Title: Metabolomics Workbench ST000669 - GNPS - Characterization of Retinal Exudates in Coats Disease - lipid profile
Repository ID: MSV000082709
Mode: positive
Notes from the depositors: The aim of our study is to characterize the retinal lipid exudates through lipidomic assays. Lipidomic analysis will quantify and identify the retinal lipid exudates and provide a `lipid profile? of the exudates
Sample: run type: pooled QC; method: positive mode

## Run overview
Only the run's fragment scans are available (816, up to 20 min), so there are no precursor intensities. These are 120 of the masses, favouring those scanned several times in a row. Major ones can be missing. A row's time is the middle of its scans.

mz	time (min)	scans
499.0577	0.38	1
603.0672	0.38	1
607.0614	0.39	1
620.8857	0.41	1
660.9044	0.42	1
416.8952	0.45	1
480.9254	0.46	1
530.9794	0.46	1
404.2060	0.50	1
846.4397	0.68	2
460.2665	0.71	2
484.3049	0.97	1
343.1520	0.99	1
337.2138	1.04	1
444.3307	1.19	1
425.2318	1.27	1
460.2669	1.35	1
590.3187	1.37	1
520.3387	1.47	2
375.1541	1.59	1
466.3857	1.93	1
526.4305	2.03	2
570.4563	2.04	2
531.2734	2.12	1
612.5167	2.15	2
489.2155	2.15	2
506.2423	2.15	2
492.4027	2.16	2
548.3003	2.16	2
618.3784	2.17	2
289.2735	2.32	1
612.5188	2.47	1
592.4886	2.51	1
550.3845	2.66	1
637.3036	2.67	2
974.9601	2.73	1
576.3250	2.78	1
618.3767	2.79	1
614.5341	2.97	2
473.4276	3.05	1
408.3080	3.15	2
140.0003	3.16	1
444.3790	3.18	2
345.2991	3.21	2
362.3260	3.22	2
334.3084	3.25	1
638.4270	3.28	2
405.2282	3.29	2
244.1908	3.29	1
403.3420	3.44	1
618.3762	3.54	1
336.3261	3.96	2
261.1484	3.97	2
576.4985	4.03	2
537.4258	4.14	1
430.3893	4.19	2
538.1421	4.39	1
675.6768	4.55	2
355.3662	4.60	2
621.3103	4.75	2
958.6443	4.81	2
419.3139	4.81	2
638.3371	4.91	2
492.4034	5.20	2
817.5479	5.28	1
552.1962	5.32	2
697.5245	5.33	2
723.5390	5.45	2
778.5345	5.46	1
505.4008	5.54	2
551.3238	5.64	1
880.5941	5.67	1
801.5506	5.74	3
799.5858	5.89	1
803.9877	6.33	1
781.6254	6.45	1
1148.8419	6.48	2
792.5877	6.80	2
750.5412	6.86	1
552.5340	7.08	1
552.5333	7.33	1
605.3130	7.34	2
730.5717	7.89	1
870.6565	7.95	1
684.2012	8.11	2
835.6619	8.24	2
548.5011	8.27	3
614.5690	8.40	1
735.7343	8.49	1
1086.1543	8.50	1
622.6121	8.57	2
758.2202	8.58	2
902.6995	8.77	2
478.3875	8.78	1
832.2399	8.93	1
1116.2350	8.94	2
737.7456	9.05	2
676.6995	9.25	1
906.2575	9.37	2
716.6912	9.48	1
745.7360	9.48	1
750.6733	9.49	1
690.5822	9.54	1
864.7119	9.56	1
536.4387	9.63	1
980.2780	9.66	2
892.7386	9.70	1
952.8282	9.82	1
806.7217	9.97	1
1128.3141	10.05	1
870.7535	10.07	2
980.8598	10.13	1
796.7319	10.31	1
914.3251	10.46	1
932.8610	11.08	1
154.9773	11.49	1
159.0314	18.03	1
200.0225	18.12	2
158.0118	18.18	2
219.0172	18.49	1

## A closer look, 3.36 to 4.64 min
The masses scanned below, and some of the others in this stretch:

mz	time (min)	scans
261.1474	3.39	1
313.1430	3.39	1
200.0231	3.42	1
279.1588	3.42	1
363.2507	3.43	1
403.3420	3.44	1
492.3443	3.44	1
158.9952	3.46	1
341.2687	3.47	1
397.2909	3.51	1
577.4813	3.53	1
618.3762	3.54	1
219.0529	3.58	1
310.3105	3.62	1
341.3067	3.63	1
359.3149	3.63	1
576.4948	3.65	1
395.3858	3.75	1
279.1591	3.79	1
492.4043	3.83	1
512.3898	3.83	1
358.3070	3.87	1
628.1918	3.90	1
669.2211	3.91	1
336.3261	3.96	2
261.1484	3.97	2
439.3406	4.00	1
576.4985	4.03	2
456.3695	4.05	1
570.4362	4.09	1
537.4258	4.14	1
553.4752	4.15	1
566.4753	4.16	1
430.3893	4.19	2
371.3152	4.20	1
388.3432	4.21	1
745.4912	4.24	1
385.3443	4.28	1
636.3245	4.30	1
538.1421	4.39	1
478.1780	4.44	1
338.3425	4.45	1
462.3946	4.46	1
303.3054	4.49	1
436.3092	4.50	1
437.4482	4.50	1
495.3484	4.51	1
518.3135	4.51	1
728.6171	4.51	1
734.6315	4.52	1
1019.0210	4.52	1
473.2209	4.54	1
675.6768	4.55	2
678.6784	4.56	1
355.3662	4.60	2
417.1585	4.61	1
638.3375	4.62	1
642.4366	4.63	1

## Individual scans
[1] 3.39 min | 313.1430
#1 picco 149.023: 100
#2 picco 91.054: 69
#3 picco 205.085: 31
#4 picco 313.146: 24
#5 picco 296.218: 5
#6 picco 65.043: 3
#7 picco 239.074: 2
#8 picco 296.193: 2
Likely Benzyl butyl phthalate, CCCCOC(=O)c1ccccc1C(=O)OCc1ccccc1 or a close isomer (C19H20O4, [M+H]+). Confidence 0.81. Likely class: Benzene and substituted derivatives.
Candidates for C19H20O4 [M+H]+, with the chance of each: Benzyl butyl phthalate, CCCCOC(=O)c1ccccc1C(=O)OCc1ccccc1, p=45% | something else, p=55%
Assigned peaks: 91.054 C7H7+ | 149.023 C8H5O3+ | 205.085 C12H13O3+ | 313.146 C19H21O4+ (precursor)

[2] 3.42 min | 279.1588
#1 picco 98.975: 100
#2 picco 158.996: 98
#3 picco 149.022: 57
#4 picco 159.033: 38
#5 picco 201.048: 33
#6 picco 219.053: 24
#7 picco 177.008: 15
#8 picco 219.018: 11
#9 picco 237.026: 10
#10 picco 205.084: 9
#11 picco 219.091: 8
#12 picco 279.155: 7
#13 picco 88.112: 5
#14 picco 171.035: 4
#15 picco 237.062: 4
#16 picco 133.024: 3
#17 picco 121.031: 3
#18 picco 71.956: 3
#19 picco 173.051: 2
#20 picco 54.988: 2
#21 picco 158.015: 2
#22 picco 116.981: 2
Probably not a sample metabolite as such: calcium adduct ion, CaC10H27N2O4+. Confidence 0.73.

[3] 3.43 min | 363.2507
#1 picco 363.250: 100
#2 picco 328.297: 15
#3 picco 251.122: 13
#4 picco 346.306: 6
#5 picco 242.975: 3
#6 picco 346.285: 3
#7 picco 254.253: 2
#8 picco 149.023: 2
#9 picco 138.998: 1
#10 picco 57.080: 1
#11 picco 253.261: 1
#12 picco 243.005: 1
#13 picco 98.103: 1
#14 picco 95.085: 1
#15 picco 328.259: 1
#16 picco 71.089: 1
Likely formula C20H36O4 ([M+Na]+, ion C20H36NaO4+).

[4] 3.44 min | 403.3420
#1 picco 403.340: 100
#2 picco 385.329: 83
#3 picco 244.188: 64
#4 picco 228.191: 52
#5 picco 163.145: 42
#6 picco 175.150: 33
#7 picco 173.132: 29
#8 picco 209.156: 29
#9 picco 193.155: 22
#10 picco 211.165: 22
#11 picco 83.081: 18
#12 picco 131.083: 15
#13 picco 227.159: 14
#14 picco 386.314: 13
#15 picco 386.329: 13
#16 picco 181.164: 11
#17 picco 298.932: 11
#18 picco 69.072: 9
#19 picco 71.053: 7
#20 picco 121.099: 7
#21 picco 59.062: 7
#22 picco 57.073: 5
Small ions: 173.132 C13H17+. No confident formula. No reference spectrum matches.

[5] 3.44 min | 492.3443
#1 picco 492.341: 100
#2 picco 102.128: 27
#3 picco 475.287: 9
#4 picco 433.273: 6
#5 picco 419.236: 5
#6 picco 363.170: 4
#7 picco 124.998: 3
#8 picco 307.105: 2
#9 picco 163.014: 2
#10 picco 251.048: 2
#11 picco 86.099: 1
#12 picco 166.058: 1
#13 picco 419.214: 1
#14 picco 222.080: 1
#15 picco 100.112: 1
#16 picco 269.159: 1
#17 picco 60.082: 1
Precursor loses C3H9N to 433.273. Small ions: 102.128 C6H16N+. No confident formula. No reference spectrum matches.

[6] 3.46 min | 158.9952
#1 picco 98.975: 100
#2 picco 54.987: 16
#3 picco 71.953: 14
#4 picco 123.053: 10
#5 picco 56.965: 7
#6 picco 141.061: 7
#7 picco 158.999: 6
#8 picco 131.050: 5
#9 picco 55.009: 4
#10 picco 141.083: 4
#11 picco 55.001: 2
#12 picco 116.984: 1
Likely inorganic or metal-containing ion. Confidence 0.80.

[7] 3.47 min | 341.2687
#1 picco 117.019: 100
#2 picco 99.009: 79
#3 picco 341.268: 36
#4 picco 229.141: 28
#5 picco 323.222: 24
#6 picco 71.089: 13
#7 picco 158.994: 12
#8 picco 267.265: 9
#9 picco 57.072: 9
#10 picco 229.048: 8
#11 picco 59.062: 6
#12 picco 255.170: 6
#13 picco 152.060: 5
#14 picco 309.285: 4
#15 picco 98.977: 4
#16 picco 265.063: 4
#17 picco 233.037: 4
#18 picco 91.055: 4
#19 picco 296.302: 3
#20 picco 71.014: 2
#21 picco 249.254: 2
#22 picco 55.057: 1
Comes out with scan 3, and the two masses fit one molecule, C20H36O4, as [M+Na]+ there and [M+H]+ here. Tentatively Bis(2-ethylhexyl), CCCCC(CC)COC(=O)C=CC(=O)OCC(CC)CCCC or a related isomer (C20H36O4, [M+H]+). Confidence 0.50. Likely class: Fatty Acyls. Another ion of the same compound would help confirm this.
Assigned peaks: 99.009 C4H3O3+ | 117.019 C4H5O4+ | 341.268 C20H37O4+ (precursor)

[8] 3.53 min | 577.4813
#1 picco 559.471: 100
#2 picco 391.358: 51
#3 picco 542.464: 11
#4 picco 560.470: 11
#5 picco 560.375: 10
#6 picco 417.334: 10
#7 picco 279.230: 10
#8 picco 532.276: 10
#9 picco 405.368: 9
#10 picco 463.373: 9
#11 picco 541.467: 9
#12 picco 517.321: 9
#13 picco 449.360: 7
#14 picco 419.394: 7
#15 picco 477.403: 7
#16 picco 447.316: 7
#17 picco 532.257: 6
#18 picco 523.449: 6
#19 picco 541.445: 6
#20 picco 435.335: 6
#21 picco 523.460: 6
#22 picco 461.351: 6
Best ion formula, uncertain: C36H65O5+. Confidence 0.80.
Assigned peaks: 279.230 C18H31O2+ | 391.358 C26H47O2+ | 417.334 C27H45O3+ | 449.360 C28H49O4+ | 523.449 C36H59O2+ (3 H2O lost) | 559.471 C36H63O4+ (H2O lost)

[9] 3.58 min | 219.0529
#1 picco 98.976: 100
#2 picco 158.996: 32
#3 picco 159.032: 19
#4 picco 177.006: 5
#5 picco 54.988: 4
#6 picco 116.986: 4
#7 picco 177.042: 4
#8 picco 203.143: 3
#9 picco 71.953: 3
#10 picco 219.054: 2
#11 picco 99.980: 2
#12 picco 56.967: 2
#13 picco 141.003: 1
Likely metal adduct ion. Confidence 0.60.

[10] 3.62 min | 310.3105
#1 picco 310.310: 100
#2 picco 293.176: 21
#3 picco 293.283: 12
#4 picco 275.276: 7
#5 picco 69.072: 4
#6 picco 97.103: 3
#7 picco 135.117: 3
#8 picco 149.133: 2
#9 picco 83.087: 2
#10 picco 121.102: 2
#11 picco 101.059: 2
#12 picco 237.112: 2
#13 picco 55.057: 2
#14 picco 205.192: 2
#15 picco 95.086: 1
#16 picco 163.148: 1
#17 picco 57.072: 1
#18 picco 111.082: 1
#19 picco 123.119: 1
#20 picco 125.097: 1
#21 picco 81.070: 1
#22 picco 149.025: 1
Ion formula C20H40NO+; adduct and structure open.

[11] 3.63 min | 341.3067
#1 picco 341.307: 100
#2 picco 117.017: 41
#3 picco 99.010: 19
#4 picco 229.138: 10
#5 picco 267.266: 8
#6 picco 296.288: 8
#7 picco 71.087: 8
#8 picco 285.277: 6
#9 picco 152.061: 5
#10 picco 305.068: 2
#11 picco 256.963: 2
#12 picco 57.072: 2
Best ion formula, uncertain: C21H41O3+. The call may need more than this one scan.

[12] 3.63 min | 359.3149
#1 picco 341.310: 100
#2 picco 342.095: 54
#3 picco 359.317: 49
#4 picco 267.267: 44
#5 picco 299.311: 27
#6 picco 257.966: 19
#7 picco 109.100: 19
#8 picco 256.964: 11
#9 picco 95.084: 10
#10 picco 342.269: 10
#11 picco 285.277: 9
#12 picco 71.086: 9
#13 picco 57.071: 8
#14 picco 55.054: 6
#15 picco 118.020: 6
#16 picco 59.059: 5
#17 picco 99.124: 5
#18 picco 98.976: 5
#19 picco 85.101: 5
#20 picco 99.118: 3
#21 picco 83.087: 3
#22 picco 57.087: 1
Best ion formula, uncertain: C21H43O4+. A better scan would help confirm this. Some main peaks are unassigned, so the spectrum may be mixed.

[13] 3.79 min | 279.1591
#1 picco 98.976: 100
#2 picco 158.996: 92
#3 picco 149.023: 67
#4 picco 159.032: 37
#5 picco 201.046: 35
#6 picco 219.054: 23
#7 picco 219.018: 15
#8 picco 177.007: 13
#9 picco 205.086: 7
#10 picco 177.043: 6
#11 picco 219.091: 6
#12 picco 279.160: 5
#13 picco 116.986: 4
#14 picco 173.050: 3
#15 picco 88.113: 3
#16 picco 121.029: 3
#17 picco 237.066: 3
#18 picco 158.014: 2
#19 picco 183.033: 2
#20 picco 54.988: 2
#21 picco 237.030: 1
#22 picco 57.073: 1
Probably not a sample metabolite as such: calcium adduct ion, CaC10H27N2O4+. Confidence 0.73.

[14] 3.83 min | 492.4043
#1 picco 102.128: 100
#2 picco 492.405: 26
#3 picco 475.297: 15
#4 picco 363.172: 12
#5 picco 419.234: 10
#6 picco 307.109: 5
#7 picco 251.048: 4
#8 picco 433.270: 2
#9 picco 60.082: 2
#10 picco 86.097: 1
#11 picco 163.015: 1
Small ions: 102.128 C6H16N+. Ranked ion formulas (unconfirmed): C30H54NO4+, score 0.45. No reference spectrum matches.

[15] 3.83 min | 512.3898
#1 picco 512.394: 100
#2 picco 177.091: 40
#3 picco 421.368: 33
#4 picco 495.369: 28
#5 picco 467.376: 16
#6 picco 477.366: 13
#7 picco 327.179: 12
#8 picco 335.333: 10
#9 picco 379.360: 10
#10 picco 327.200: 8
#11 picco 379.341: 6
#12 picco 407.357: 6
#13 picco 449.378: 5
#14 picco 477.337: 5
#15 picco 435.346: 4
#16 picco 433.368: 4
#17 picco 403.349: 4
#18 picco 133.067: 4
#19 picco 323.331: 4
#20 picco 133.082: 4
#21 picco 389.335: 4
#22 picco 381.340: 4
No confident formula. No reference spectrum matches.

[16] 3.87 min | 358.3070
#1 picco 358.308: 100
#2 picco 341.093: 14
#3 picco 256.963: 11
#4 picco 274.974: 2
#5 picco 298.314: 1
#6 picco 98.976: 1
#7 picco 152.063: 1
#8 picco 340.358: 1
Ion formula C22H41NNaO+; adduct and structure open. Another ion of the same compound would help confirm this.

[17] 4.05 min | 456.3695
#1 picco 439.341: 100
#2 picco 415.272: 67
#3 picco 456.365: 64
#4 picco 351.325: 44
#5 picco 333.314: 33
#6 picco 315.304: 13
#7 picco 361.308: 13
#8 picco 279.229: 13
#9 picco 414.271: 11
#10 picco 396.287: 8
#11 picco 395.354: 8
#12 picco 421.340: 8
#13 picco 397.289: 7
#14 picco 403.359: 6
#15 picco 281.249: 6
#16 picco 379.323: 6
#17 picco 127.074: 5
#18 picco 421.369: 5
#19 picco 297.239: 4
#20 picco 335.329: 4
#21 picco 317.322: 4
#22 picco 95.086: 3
Likely formula C26H46O5 ([M+NH4]+, ion C26H50NO5+). Confidence 0.88.
Candidates for C26H46O5 [M+NH4]+, with the chance of each: CCCCCCCCCCCCCCCCCC=C1CC(CO)(COC(C)=O)OC1=O, p=23% | something else, p=77%
Assigned peaks: 281.249 C18H33O2+ | 315.304 C23H39+ | 317.322 C23H41+ | 333.314 C23H41O+ | 351.325 C23H43O2+ | 361.308 C24H41O2+ | 379.323 C24H43O3+ (C2H7NO2 lost) | 395.354 C25H47O3+ (CH3NO2 lost) | 439.341 C26H47O5+ (NH3 lost) | 456.365 C26H50NO5+ (precursor)

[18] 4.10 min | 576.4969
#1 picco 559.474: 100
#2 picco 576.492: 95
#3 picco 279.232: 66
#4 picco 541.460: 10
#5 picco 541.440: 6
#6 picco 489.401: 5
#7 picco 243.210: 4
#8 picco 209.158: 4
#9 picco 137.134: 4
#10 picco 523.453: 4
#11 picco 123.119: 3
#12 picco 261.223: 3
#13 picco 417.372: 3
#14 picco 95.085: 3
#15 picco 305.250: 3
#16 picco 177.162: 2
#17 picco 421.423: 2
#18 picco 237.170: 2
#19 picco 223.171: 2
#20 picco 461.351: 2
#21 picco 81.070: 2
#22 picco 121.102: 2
Precursor loses NH3 to 559.474. Ranked ion formulas (unconfirmed): C36H66NO4+, score 0.83. The first would be C36H62O4 as [M+NH4]+. If C36H66NO4+: assigned product ions: 559.474 C36H63O4+, 541.460 C36H61O3+, 279.232 C18H31O2+, 243.210 C18H27+. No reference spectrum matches.

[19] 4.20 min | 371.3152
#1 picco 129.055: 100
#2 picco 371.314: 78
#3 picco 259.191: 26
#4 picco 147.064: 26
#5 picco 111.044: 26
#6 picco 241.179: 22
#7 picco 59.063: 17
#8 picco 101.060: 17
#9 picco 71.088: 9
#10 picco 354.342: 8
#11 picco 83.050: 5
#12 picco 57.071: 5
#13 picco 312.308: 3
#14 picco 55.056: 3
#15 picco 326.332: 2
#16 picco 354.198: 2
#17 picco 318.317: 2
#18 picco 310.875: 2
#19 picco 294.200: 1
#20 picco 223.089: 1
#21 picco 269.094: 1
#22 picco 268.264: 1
Putatively Di(2-ethylhexyl) adipate (C22H42O4, [M+H]+): C(CC)CC(CC)COC(=O)CCCCC(=O)OCC(CC)CCCC.
Assigned peaks: 83.050 C5H7O+ | 101.060 C5H9O2+ | 111.044 C6H7O2+ | 129.055 C6H9O3+ | 147.064 C6H11O4+ | 241.179 C14H25O3+ from *C(=O)CCCCC(=O)OCC(CC)CCCC | 259.191 C14H27O4+ from *OC(=O)CCCCC(=O)OCC(CC)CCCC | 371.314 C22H43O4+ (precursor)

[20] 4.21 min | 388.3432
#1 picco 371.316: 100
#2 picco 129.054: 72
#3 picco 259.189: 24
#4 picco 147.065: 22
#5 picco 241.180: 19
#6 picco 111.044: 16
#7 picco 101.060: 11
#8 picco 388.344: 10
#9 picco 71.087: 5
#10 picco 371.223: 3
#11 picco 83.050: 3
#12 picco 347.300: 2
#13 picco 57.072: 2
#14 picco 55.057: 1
Appears at about the same time as scan 19, and together they fit one molecule, C22H42O4, as [M+H]+ there and [M+NH4]+ here. Likely Di(2-ethylhexyl) adipate, CCCCC(CC)COC(=O)CCCCC(=O)OCC(CC)CCCC (C22H42O4, [M+NH4]+). Confidence 0.85. Likely class: Fatty Acyls.
Candidates for C22H42O4 [M+NH4]+, with the chance of each: Di(2-ethylhexyl) adipate, CCCCC(CC)COC(=O)CCCCC(=O)OCC(CC)CCCC, p=85% | Dioctyl adipate, CCCCCCCCOC(=O)CCCCC(=O)OCCCCCCCC, p=7% | something else, p=8%
Assigned peaks: 71.087 C5H11+ | 101.060 C5H9O2+ | 111.044 C6H7O2+ | 129.054 C6H9O3+ | 147.065 C6H11O4+ | 259.189 C14H27O4+ from *OC(=O)CCCCC(=O)OCC(CC)CCCC | 371.316 C22H43O4+ (NH3 lost) | 388.344 C22H46NO4+ (precursor)

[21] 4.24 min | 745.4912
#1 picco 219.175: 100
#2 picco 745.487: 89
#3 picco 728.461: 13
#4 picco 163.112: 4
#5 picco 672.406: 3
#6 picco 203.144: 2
Tentatively CC(C)(C)c1cc(Cn2c(=O)n(Cc3cc(C(C)(C)C)c(O)c(C(C)(C)C)c3)c(=O)n(Cc3cc(C(C)(C)C)c(O)c(C(C)(C)C)c3)c2=O)ccc1O (C44H61N3O6, [M+NH4]+). Confidence 0.67. Likely class: Benzene and substituted derivatives.
Candidates for C44H61N3O6 [M+NH4]+, with the chance of each: CC(C)(C)c1cc(Cn2c(=O)n(Cc3cc(C(C)(C)C)c(O)c(C(C)(C)C)c3)c(=O)n(Cc3cc(C(C)(C)C)c(O)c(C(C)(C)C)c3)c2=O)ccc1O, p=67% | something else, p=33%
Assigned peaks: 163.112 C11H15O+ | 219.175 C15H23O+ | 728.461 C44H62N3O6+ (NH3 lost) | 745.487 C44H65N4O6+ (precursor)

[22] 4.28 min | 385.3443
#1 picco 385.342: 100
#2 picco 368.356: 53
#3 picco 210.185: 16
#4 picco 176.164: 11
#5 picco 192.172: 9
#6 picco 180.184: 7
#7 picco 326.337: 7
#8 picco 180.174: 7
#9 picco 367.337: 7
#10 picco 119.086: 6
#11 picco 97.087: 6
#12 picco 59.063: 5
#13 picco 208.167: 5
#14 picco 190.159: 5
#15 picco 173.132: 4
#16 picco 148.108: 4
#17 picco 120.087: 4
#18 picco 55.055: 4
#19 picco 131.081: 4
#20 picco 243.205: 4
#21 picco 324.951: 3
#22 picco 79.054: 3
Precursor loses H2O to 367.337. Small ions: 148.108 C5H14N3O2+, 131.081 C5H11N2O2+, 119.086 C9H11+, 55.055 C4H7+. No confident formula. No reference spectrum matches.

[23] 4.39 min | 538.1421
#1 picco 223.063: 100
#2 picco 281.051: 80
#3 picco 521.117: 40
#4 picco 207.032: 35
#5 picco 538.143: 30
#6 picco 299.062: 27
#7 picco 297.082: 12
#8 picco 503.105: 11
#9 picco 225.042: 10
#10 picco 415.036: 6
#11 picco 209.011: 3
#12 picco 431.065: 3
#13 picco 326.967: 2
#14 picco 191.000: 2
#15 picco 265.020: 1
Precursor loses NH3 to 521.117, H2O + NH3 to 503.105. No confident formula. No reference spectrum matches.

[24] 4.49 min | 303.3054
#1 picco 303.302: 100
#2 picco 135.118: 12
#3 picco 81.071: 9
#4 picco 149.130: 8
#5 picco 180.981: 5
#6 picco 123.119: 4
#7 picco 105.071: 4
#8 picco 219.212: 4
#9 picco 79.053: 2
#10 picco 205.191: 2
Small ions: 105.071 C8H9+, 81.071 C6H9+. No confident formula. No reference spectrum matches.

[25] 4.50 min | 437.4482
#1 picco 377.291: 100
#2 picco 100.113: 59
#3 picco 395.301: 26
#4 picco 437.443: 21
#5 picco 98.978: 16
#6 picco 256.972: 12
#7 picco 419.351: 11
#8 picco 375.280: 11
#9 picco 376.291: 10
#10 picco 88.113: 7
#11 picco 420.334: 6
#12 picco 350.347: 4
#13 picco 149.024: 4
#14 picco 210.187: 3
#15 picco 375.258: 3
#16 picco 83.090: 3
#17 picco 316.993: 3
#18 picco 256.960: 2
Best ion formula, uncertain: C28H57N2O+. A better scan would help confirm this.

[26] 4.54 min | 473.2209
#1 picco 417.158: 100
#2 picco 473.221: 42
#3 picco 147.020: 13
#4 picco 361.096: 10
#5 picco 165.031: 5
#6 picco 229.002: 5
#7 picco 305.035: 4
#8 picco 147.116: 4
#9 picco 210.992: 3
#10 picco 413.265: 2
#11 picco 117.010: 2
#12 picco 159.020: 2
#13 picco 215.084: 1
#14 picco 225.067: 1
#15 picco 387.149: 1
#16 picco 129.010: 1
Precursor loses C4H8 to 417.158. Ranked ion formulas (unconfirmed): C23H39O6P2+, score 0.22. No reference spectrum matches.

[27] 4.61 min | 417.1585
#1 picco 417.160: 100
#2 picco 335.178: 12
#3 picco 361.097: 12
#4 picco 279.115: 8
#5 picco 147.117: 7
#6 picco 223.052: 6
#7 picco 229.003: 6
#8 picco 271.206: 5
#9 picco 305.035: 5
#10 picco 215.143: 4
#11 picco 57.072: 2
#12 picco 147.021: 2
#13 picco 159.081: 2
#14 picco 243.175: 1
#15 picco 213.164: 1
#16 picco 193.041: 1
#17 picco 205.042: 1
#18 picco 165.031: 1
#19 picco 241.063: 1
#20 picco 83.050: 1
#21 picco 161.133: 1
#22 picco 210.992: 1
Likely CC(C)(C)c1ccc(OP2OCC3(COP(O)OC3)CO2)c(C(C)(C)C)c1 (C19H30O6P2, [M+H]+). Confidence 0.79.
Candidates for C19H30O6P2 [M+H]+, with the chance of each: CC(C)(C)c1ccc(OP2OCC3(COP(O)OC3)CO2)c(C(C)(C)C)c1, p=79% | something else, p=21%
Assigned peaks: 83.050 C5H7O+ | 147.021 C5H8O3P+ | 147.117 C11H15+ | 159.081 C11H11O+ | 161.133 C12H17+ | 210.992 C5H9O5P2+ from *P1OCC2(CO1)COP(O)OC2 | 213.164 C16H21+ | 215.143 C15H19O+ | 223.052 C11H12O3P+ | 229.003 C5H11O6P2+ from *OP1OCC2(COP(O)OC2)CO1 | 243.175 C17H23O+ | 279.115 C15H20O3P+ | 305.035 C11H15O6P2+ | 335.178 C19H28O3P+ (H3O3P lost) | 361.097 C15H23O6P2+ (C4H8 lost) | 417.160 C19H31O6P2+ (precursor)

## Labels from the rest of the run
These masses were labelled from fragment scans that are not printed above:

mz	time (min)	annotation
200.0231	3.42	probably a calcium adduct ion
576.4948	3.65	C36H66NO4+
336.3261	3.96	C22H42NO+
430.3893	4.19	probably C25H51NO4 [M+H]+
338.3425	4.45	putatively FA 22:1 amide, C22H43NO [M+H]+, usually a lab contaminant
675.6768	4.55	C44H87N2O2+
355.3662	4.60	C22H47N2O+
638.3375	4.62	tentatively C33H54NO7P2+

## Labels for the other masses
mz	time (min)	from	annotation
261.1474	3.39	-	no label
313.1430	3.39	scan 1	likely Benzyl butyl phthalate or an isomer, C19H20O4 [M+H]+, usually a lab contaminant
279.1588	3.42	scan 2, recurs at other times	probably a calcium adduct ion (perhaps background, or a peak's tail)
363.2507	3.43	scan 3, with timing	probably [M+Na]+ of the molecule that gives 341.2687 (tentatively Bis(2-ethylhexyl) or an isomer), usually a lab contaminant
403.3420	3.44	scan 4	no label
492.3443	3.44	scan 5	no label
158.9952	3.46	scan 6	probably an inorganic or metal-containing ion
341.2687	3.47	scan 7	tentatively Bis(2-ethylhexyl) or an isomer, C20H36O4 [M+H]+, usually a lab contaminant
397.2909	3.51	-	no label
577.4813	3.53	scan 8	tentatively C36H65O5+
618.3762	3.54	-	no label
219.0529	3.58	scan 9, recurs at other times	probably a metal adduct ion (perhaps background, or a peak's tail)
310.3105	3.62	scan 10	probably C20H40NO+
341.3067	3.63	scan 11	tentatively C21H41O3+
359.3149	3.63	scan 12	tentatively C21H43O4+ (the spectrum may be mixed)
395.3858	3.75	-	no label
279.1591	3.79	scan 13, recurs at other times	probably a calcium adduct ion (perhaps background, or a peak's tail)
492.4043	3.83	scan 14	no label
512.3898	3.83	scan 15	no label
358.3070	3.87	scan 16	probably C22H41NNaO+
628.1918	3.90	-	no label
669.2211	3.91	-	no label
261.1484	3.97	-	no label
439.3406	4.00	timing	probably [M+H]+ of the molecule that gives 456.3695 (C26H46O5)
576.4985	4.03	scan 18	no label
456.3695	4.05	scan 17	probably C26H46O5 [M+NH4]+
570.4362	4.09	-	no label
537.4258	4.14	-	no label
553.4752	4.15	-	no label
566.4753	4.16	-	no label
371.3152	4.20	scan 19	putatively Di(2-ethylhexyl) adipate, C22H42O4 [M+H]+, usually a lab contaminant
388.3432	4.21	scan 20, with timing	probably [M+NH4]+ of the molecule that gives 371.3152 (putatively Di(2-ethylhexyl) adipate), usually a lab contaminant
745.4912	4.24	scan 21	tentatively CC(C)(C)c1cc(Cn2c(=O)n(Cc3cc(C(C)(C)C)c(O)c(C(C)(C)C)c3)c(=O)n(Cc3cc(C(C)(C)C)c(O)c(C(C)(C)C)c3)c2=O)ccc1O, C44H61N3O6 [M+NH4]+, usually a lab contaminant
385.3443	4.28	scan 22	no label
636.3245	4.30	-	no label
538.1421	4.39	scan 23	no label
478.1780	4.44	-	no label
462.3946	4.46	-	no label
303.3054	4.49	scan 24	no label
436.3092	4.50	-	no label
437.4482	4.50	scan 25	tentatively C28H57N2O+
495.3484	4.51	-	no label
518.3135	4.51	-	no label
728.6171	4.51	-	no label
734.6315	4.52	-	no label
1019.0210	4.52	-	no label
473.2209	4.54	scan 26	no label
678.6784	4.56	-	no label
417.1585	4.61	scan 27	likely CC(C)(C)c1ccc(OP2OCC3(COP(O)OC3)CO2)c(C(C)(C)C)c1, C19H30O6P2 [M+H]+, usually a lab contaminant
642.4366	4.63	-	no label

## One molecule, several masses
- At 3.47 min, 2 masses probably come from one molecule, tentatively Bis(2-ethylhexyl) or an isomer (C20H36O4), usually a lab contaminant: 341.2687 [M+H]+ and 363.2507 [M+Na]+.
- At 4.05 min, 2 masses probably come from one molecule, C26H46O5: 456.3695 [M+NH4]+ and 439.3406 [M+H]+.
- At 4.20 min, 2 masses probably come from one molecule, putatively Di(2-ethylhexyl) adipate (C22H42O4), usually a lab contaminant: 371.3152 [M+H]+ and 388.3432 [M+NH4]+.